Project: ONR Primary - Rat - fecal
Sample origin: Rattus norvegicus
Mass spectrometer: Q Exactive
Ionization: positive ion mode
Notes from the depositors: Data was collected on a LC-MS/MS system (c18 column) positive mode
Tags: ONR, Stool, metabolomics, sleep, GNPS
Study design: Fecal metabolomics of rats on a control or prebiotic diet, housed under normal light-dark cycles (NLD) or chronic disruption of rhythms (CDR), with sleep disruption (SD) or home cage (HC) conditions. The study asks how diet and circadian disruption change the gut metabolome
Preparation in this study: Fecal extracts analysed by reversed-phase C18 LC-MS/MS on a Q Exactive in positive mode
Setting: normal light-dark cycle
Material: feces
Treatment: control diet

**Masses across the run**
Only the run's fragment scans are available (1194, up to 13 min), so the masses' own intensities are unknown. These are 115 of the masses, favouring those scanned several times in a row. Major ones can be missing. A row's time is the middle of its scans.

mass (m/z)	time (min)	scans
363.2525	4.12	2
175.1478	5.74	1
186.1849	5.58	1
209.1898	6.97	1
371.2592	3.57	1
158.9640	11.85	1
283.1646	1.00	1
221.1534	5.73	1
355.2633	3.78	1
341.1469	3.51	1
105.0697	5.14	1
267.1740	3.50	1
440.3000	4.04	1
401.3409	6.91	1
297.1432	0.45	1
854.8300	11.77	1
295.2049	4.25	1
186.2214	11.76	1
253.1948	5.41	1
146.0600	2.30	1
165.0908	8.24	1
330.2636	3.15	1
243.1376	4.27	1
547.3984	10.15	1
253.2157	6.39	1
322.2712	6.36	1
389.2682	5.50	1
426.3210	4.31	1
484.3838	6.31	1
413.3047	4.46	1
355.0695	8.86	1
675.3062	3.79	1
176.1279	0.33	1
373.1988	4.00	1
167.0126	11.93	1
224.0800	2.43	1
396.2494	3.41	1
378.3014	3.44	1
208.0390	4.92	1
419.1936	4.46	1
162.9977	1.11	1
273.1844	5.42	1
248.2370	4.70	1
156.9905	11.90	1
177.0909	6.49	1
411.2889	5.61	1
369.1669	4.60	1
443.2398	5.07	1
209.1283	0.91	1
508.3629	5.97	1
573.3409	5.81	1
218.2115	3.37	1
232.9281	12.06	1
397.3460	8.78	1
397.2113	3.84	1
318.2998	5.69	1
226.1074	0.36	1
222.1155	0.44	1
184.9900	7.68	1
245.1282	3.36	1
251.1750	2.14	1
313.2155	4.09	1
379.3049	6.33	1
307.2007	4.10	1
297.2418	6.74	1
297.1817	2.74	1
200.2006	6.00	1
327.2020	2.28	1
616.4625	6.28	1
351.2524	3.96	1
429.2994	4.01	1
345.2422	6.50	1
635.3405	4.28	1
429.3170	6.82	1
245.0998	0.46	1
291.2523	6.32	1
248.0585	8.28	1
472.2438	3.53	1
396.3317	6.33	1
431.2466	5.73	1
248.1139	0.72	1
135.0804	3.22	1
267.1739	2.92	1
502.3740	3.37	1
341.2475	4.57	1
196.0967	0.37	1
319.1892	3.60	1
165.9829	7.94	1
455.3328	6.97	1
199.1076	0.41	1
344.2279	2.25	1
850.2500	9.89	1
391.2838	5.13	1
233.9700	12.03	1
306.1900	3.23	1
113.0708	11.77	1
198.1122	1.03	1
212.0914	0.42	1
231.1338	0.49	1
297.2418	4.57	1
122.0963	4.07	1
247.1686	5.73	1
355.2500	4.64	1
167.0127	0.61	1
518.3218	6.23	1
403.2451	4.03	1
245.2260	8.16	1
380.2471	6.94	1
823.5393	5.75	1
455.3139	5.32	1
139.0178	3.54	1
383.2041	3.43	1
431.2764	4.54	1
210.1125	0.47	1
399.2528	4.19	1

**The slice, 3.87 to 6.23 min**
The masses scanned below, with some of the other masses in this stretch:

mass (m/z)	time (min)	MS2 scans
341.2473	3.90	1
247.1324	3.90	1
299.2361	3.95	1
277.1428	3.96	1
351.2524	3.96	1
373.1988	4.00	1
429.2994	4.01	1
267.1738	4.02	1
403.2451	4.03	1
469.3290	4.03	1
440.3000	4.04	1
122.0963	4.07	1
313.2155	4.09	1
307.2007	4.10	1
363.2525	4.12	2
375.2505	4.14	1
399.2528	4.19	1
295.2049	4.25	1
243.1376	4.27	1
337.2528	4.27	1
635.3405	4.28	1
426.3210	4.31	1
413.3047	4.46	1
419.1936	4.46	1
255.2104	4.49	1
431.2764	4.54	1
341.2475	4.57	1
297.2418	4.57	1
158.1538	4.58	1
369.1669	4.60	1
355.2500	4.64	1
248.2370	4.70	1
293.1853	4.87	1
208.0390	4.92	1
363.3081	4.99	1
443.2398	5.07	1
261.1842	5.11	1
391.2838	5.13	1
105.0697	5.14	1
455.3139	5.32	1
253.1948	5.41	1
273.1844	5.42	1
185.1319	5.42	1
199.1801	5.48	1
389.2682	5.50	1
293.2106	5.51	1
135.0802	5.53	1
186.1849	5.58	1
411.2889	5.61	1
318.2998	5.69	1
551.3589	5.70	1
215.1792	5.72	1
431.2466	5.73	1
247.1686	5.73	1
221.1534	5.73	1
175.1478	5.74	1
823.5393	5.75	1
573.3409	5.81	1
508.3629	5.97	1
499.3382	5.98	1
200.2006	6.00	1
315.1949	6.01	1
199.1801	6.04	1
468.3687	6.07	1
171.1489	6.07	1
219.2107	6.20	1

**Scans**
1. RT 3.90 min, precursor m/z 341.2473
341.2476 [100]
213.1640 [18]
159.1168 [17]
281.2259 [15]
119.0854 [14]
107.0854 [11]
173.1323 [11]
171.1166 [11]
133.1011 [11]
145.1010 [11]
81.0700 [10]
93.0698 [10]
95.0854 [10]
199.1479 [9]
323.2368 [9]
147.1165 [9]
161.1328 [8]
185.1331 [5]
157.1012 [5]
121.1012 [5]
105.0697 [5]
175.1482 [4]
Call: The ion is C23H33O2+.
Annotated peaks:
341.2476 = C23H33O2+ (precursor)
323.2368 = C23H31O+ (H2O lost)
281.2259 = C21H29+ (C2H4O2 lost)
213.1640 = C16H21+
199.1479 = C15H19+
185.1331 = C14H17+
175.1482 = C13H19+
173.1323 = C13H17+
171.1166 = C13H15+
161.1328 = C12H17+
159.1168 = C12H15+
157.1012 = C12H13+
147.1165 = C11H15+
145.1010 = C11H13+
133.1011 = C10H13+
121.1012 = C9H13+
119.0854 = C9H11+
107.0854 = C8H11+
105.0697 = C8H9+
95.0854 = C7H11+
93.0698 = C7H9+
81.0700 = C6H9+

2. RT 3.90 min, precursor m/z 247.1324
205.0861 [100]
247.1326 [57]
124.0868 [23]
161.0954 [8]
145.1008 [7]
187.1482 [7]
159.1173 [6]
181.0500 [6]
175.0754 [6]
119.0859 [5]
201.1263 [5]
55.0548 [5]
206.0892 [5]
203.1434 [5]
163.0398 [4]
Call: The ion is C15H19O3+.
Annotated peaks:
247.1326 = C15H19O3+ (precursor)
205.0861 = C12H13O3+ (C3H6 lost)
203.1434 = C14H19O+ (CO2 lost)
175.0754 = C11H11O2+ (C4H8O lost)
163.0398 = C9H7O3+ (C6H12 lost)
161.0954 = C11H13O+ (C4H6O2 lost)
159.1173 = C12H15+ (C3H4O3 lost)
145.1008 = C11H13+
119.0859 = C9H11+
55.0548 = C4H7+

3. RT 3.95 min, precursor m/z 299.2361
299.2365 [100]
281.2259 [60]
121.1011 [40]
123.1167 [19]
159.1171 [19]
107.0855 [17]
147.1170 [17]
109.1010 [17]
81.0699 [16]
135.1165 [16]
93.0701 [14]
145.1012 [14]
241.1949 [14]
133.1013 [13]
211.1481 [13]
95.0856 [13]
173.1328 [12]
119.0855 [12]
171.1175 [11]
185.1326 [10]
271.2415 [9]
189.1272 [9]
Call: The ion is C21H31O+.
Annotated peaks:
299.2365 = C21H31O+ (precursor)
281.2259 = C21H29+ (H2O lost)
271.2415 = C20H31+ (CO lost)
241.1949 = C18H25+ (C3H6O lost)
211.1481 = C16H19+ (C5H12O lost)
189.1272 = C13H17O+
185.1326 = C14H17+
173.1328 = C13H17+
171.1175 = C13H15+
159.1171 = C12H15+
147.1170 = C11H15+
145.1012 = C11H13+
135.1165 = C10H15+
133.1013 = C10H13+
123.1167 = C9H15+
121.1011 = C9H13+
119.0855 = C9H11+
109.1010 = C8H13+
107.0855 = C8H11+
95.0856 = C7H11+
93.0701 = C7H9+
81.0699 = C6H9+

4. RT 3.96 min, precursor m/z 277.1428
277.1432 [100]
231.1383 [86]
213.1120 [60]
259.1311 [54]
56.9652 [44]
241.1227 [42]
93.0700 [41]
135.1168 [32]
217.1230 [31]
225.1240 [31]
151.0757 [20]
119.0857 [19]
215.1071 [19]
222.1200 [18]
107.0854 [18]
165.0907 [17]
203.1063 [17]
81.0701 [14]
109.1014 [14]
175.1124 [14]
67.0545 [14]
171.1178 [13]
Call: The ion is C16H21O4+.
Annotated peaks:
277.1432 = C16H21O4+ (precursor)
241.1227 = C16H17O2+ (2 H2O lost)
231.1383 = C15H19O2+ (CH2O2 lost)
217.1230 = C14H17O2+ (C2H4O2 lost)
215.1071 = C14H15O2+ (C2H6O2 lost)
213.1120 = C11H17O4+ (C5H4 lost)
203.1063 = C13H15O2+ (C3H6O2 lost)
175.1124 = C12H15O+
171.1178 = C13H15+
165.0907 = C10H13O2+
151.0757 = C9H11O2+
135.1168 = C10H15+
119.0857 = C9H11+
109.1014 = C8H13+
107.0854 = C8H11+
93.0700 = C7H9+
81.0701 = C6H9+
67.0545 = C5H7+

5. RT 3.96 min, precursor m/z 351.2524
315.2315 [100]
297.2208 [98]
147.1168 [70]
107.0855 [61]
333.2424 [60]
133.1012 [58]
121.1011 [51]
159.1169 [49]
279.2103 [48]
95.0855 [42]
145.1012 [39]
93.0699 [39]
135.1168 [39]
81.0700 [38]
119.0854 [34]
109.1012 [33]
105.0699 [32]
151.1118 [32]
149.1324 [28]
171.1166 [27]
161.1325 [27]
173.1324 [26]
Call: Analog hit: aphidicolin | CC1(CO)C(O)CCC2(C)C1CCC1CC3CC12CCC3(O)CO | [M+H-H2O]+ | delta +30.0106 | +CH2O. That gives C21H35O4+. The link is tentative.
Annotated peaks:
333.2424 = C21H33O3+ (H2O lost)
315.2315 = C21H31O2+ (2 H2O lost)
297.2208 = C21H29O+ (3 H2O lost)
173.1324 = C13H17+
171.1166 = C13H15+
161.1325 = C12H17+
159.1169 = C12H15+
151.1118 = C10H15O+
149.1324 = C11H17+
147.1168 = C11H15+
145.1012 = C11H13+
135.1168 = C10H15+
133.1012 = C10H13+
121.1011 = C9H13+
119.0854 = C9H11+
109.1012 = C8H13+
107.0855 = C8H11+
105.0699 = C8H9+
95.0855 = C7H11+
93.0699 = C7H9+
81.0700 = C6H9+

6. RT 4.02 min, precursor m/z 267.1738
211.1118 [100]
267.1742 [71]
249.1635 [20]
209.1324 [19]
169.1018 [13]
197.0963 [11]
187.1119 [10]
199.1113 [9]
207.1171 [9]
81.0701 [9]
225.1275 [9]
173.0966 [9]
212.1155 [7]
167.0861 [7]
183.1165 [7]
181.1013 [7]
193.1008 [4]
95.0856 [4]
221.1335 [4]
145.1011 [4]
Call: The ion is C19H23O+.
Annotated peaks:
267.1742 = C19H23O+ (precursor)
249.1635 = C19H21+ (H2O lost)
225.1275 = C16H17O+ (C3H6 lost)
221.1335 = C17H17+ (C2H6O lost)
211.1118 = C15H15O+ (C4H8 lost)
209.1324 = C16H17+ (C3H6O lost)
207.1171 = C16H15+ (C3H8O lost)
199.1113 = C14H15O+ (C5H8 lost)
197.0963 = C14H13O+ (C5H10 lost)
193.1008 = C15H13+ (C4H10O lost)
187.1119 = C13H15O+ (C6H8 lost)
183.1165 = C14H15+ (C5H8O lost)
181.1013 = C14H13+ (C5H10O lost)
173.0966 = C12H13O+ (C7H10 lost)
169.1018 = C13H13+ (C6H10O lost)
167.0861 = C13H11+
145.1011 = C11H13+
95.0856 = C7H11+
81.0701 = C6H9+

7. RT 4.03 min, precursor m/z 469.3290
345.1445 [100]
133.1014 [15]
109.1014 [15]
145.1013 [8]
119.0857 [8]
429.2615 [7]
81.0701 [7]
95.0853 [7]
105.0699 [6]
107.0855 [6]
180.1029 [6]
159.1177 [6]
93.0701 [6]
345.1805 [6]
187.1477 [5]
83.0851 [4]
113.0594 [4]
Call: Tentative composition C30H45O4+. Some main peaks are unassigned, so the spectrum may be mixed.

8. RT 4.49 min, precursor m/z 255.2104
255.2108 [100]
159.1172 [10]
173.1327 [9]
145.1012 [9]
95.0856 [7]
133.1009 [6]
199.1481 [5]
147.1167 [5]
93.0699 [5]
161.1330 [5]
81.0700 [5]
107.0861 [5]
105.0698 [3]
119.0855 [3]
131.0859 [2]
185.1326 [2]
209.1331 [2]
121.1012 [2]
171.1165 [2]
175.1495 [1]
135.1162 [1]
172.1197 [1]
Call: The ion is C19H27+. Likely class: Steroids and steroid derivatives.
Annotated peaks:
255.2108 = C19H27+ (precursor)
199.1481 = C15H19+ (C4H8 lost)
185.1326 = C14H17+ (C5H10 lost)
173.1327 = C13H17+ (C6H10 lost)
171.1165 = C13H15+ (C6H12 lost)
161.1330 = C12H17+ (C7H10 lost)
159.1172 = C12H15+ (C7H12 lost)
147.1167 = C11H15+
145.1012 = C11H13+
135.1162 = C10H15+
133.1009 = C10H13+
131.0859 = C10H11+
121.1012 = C9H13+
119.0855 = C9H11+
107.0861 = C8H11+
105.0698 = C8H9+
95.0856 = C7H11+
93.0699 = C7H9+
81.0700 = C6H9+

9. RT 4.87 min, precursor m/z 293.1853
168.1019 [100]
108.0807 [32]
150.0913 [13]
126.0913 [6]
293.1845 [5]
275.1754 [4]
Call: The ion is C16H25N2O3+.
Annotated peaks:
293.1845 = C16H25N2O3+ (precursor)
275.1754 = C16H23N2O2+ (H2O lost)
168.1019 = C9H14NO2+
150.0913 = C9H12NO+
126.0913 = C7H12NO+
108.0807 = C7H10N+

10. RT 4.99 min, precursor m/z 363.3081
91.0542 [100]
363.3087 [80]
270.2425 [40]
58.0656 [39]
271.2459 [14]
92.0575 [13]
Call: The ion is C23H40NO2+. What was isolated is the M+1 isotope of that ion.

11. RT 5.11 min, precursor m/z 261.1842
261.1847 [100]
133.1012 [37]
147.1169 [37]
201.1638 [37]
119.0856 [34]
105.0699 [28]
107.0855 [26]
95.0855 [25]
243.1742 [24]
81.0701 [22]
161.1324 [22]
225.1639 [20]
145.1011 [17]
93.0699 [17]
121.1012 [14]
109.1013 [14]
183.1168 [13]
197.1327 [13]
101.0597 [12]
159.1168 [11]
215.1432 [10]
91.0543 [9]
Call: The ion is C17H25O2+.
Annotated peaks:
261.1847 = C17H25O2+ (precursor)
243.1742 = C17H23O+ (H2O lost)
225.1639 = C17H21+ (2 H2O lost)
215.1432 = C15H19O+ (C2H6O lost)
201.1638 = C15H21+ (C2H4O2 lost)
197.1327 = C15H17+
183.1168 = C14H15+
161.1324 = C12H17+
159.1168 = C12H15+
147.1169 = C11H15+
145.1011 = C11H13+
133.1012 = C10H13+
121.1012 = C9H13+
119.0856 = C9H11+
109.1013 = C8H13+
107.0855 = C8H11+
105.0699 = C8H9+
101.0597 = C5H9O2+
95.0855 = C7H11+
93.0699 = C7H9+
91.0543 = C7H7+
81.0701 = C6H9+

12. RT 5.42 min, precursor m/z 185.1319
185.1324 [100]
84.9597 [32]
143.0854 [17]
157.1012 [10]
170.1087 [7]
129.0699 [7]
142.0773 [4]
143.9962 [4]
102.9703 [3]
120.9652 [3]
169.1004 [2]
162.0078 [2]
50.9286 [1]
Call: The ion is C14H17+.
Annotated peaks:
185.1324 = C14H17+ (precursor)
170.1087 = C13H14+•
169.1004 = C13H13+ (CH4 lost)
157.1012 = C12H13+ (C2H4 lost)
143.0854 = C11H11+ (C3H6 lost)
142.0773 = C11H10+•
129.0699 = C10H9+ (C4H8 lost)

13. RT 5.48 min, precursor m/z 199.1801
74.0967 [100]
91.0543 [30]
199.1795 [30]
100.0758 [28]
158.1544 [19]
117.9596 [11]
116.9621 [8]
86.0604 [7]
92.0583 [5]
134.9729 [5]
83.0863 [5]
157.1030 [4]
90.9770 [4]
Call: Likely formula C11H22N2O ([M+H]+, ion C11H23N2O+).
Annotated peaks:
199.1795 = C11H23N2O+ (precursor)
158.1544 = C9H20NO+ (C2H3N lost)
100.0758 = C5H10NO+ (C6H13N lost)
91.0543 = C7H7+
86.0604 = C4H8NO+
83.0863 = C6H11+
74.0967 = C4H12N+
Possible structures for C11H22N2O [M+H]+ (probability):
3-cyclohexyl-1,1-diethylurea, CCN(CC)C(=O)NC1CCCCC1: 38%
other: 62%

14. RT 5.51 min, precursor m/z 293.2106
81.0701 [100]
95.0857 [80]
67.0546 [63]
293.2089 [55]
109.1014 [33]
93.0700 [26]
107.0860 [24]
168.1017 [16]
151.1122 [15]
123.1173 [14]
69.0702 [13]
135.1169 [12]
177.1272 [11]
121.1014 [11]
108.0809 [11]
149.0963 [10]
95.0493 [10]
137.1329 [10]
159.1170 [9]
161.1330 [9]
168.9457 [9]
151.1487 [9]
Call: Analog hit: FA 17:2;O | [M+H-H2O]+ | delta +27.9949 | +CO. That gives C18H29O3+. The formula is firmer than the structure.
Annotated peaks:
293.2089 = C18H29O3+ (precursor)
177.1272 = C12H17O+
159.1170 = C12H15+
151.1122 = C10H15O+
149.0963 = C10H13O+
137.1329 = C10H17+
135.1169 = C10H15+
123.1173 = C9H15+
121.1014 = C9H13+
109.1014 = C8H13+
107.0860 = C8H11+
95.0857 = C7H11+
95.0493 = C6H7O+
93.0700 = C7H9+
81.0701 = C6H9+
69.0702 = C5H9+
67.0546 = C5H7+

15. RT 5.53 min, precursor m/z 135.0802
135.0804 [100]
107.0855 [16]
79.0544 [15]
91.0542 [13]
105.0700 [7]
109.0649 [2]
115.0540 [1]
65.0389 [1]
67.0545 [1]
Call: The ion is C9H11O+.
Annotated peaks:
135.0804 = C9H11O+ (precursor)
109.0649 = C7H9O+ (C2H2 lost)
107.0855 = C8H11+ (CO lost)
105.0700 = C8H9+ (CH2O lost)
91.0542 = C7H7+ (C2H4O lost)
79.0544 = C6H7+ (C3H4O lost)
67.0545 = C5H7+ (C4H4O lost)
65.0389 = C5H5+ (C4H6O lost)

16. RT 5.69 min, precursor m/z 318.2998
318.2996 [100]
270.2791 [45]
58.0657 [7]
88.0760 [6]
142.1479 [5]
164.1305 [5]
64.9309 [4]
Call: The ion is C18H40NO3+.
Annotated peaks:
318.2996 = C18H40NO3+ (precursor)
270.2791 = C17H36NO+ (CH4O2 lost)
88.0760 = C4H10NO+
58.0657 = C3H8N+

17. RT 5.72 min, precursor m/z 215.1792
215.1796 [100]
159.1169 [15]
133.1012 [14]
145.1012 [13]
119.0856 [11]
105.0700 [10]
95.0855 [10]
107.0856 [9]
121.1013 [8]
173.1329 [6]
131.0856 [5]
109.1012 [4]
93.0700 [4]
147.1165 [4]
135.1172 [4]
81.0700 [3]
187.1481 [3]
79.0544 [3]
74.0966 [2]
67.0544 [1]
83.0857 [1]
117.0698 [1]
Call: The ion is C16H23+.
Annotated peaks:
215.1796 = C16H23+ (precursor)
187.1481 = C14H19+ (C2H4 lost)
173.1329 = C13H17+ (C3H6 lost)
159.1169 = C12H15+ (C4H8 lost)
147.1165 = C11H15+ (C5H8 lost)
145.1012 = C11H13+ (C5H10 lost)
135.1172 = C10H15+ (C6H8 lost)
133.1012 = C10H13+ (C6H10 lost)
131.0856 = C10H11+ (C6H12 lost)
121.1013 = C9H13+ (C7H10 lost)
119.0856 = C9H11+ (C7H12 lost)
117.0698 = C9H9+ (C7H14 lost)
109.1012 = C8H13+
107.0856 = C8H11+
105.0700 = C8H9+
95.0855 = C7H11+
93.0700 = C7H9+
83.0857 = C6H11+
81.0700 = C6H9+
79.0544 = C6H7+
67.0544 = C5H7+

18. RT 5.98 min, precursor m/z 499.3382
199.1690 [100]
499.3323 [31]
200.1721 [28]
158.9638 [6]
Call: Tentative composition C29H48NaO5+. Another ion of the same compound would help confirm this.
Annotated peaks:
199.1690 = C12H23O2+

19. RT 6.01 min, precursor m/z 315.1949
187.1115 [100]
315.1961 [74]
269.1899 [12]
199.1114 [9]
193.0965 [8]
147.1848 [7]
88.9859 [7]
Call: The ion is C20H27O3+.
Annotated peaks:
315.1961 = C20H27O3+ (precursor)
269.1899 = C19H25O+ (CH2O2 lost)
199.1114 = C14H15O+
187.1115 = C13H15O+

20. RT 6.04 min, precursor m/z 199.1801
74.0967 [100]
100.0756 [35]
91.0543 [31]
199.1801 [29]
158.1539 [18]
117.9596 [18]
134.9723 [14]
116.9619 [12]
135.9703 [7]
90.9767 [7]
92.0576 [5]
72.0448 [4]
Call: Likely formula C11H22N2O ([M+H]+, ion C11H23N2O+). Likely class: Organic carbonic acids and derivatives.
Annotated peaks:
199.1801 = C11H23N2O+ (precursor)
158.1539 = C9H20NO+ (C2H3N lost)
100.0756 = C5H10NO+ (C6H13N lost)
91.0543 = C7H7+
74.0967 = C4H12N+
72.0448 = C3H6NO+
Possible structures for C11H22N2O [M+H]+ (probability):
3-cyclohexyl-1,1-diethylurea, CCN(CC)C(=O)NC1CCCCC1: 38%
other: 62%

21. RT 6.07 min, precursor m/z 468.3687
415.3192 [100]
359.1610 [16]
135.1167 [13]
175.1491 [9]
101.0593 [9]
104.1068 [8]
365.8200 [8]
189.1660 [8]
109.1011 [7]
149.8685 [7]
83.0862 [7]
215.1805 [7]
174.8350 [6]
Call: The ion is C27H50NO5+.
Annotated peaks:
415.3192 = C27H43O3+ (2 H2O + NH3 lost)
175.1491 = C13H19+
135.1167 = C10H15+
109.1011 = C8H13+
101.0593 = C5H9O2+
83.0862 = C6H11+
Possible structures for C27H46O5 [M+NH4]+ (probability):
CCC1C(O)C2C3CCC(C(C)CCCC(=O)O)C3(C)CC(O)C2C2(C)CCC(O)CC12: 8%
CC(CCCC(C)C1CCC2C3C(O)C(O)C4CC(O)CCC4(C)C3CCC12C)C(=O)O: 5%
CCCC1C(O)C2C(CC(O)C3(C)C(C(C)CCC(=O)O)CCC23)C2(C)CCC(O)CC12: 5%
other: 82%

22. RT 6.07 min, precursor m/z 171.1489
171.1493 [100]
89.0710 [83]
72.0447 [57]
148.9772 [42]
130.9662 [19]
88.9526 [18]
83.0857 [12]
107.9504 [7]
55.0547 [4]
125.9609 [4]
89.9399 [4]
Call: The ion is C9H19N2O+.
Annotated peaks:
171.1493 = C9H19N2O+ (precursor)
89.0710 = C3H9N2O+ (C6H10 lost)
83.0857 = C6H11+ (C3H8N2O lost)
72.0447 = C3H6NO+ (C6H13N lost)
55.0547 = C4H7+
Possible structures for C9H18N2O [M+H]+ (probability):
3-Cyclohexyl-1,1-dimethylurea, CN(C)C(=O)NC1CCCCC1: 38%
other: 62%

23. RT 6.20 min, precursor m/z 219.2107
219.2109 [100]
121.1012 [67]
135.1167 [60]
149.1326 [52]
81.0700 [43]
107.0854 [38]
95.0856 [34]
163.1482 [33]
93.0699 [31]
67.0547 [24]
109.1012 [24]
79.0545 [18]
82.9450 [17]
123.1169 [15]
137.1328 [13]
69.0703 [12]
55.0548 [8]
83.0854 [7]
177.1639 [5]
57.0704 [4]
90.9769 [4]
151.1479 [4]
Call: The ion is C16H27+.
Annotated peaks:
219.2109 = C16H27+ (precursor)
177.1639 = C13H21+ (C3H6 lost)
163.1482 = C12H19+ (C4H8 lost)
151.1479 = C11H19+ (C5H8 lost)
149.1326 = C11H17+ (C5H10 lost)
137.1328 = C10H17+ (C6H10 lost)
135.1167 = C10H15+ (C6H12 lost)
123.1169 = C9H15+ (C7H12 lost)
121.1012 = C9H13+ (C7H14 lost)
109.1012 = C8H13+
107.0854 = C8H11+
95.0856 = C7H11+
93.0699 = C7H9+
83.0854 = C6H11+
81.0700 = C6H9+
79.0545 = C6H7+
69.0703 = C5H9+
67.0547 = C5H7+
57.0704 = C4H9+
55.0548 = C4H7+

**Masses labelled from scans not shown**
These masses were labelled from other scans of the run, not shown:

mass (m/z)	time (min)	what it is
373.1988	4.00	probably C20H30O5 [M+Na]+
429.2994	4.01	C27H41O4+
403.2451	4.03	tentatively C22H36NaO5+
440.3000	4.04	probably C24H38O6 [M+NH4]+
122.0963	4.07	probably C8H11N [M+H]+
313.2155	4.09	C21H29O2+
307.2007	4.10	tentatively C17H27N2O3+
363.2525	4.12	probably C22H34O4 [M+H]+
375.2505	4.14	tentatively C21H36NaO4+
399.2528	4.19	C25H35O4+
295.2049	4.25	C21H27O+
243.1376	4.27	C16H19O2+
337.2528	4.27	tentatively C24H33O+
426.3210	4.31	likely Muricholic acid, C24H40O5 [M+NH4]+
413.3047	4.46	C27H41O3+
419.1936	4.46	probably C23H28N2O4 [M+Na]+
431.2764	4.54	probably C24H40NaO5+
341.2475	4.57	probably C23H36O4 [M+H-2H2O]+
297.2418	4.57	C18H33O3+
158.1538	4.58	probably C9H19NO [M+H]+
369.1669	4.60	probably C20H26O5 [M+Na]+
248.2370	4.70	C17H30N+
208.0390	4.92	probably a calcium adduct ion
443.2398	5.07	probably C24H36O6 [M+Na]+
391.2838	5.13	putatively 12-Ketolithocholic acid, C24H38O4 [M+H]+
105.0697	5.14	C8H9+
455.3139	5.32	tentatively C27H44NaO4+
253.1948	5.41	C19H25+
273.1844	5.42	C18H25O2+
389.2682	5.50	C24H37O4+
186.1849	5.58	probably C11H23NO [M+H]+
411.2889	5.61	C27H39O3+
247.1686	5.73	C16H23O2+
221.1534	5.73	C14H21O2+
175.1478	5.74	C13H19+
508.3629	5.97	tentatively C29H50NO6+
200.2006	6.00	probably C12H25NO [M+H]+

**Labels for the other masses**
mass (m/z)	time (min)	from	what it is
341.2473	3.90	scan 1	C23H33O2+
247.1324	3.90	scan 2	C15H19O3+
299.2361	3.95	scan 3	C21H31O+
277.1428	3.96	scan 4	C16H21O4+
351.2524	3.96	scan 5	C21H35O4+
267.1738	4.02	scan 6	C19H23O+
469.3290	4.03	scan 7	tentatively C30H45O4+ (the spectrum may be mixed)
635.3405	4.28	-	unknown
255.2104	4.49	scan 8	C19H27+
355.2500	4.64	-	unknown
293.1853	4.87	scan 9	C16H25N2O3+
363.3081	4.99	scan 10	perhaps an isotope peak of C23H40NO2+
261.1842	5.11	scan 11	C17H25O2+
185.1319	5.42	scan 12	C14H17+
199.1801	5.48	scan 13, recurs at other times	probably C11H22N2O [M+H]+ (perhaps background, or a peak's tail)
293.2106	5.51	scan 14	C18H29O3+
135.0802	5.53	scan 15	C9H11O+
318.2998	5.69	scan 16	C18H40NO3+
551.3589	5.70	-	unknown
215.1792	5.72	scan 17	C16H23+
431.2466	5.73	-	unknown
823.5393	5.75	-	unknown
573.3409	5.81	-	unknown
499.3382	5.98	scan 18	tentatively C29H48NaO5+
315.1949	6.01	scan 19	C20H27O3+
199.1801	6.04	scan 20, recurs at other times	probably C11H22N2O [M+H]+ (perhaps background, or a peak's tail)
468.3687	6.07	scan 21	C27H50NO5+
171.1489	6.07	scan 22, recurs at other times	C9H19N2O+ (perhaps background, or a peak's tail)
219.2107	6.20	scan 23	C16H27+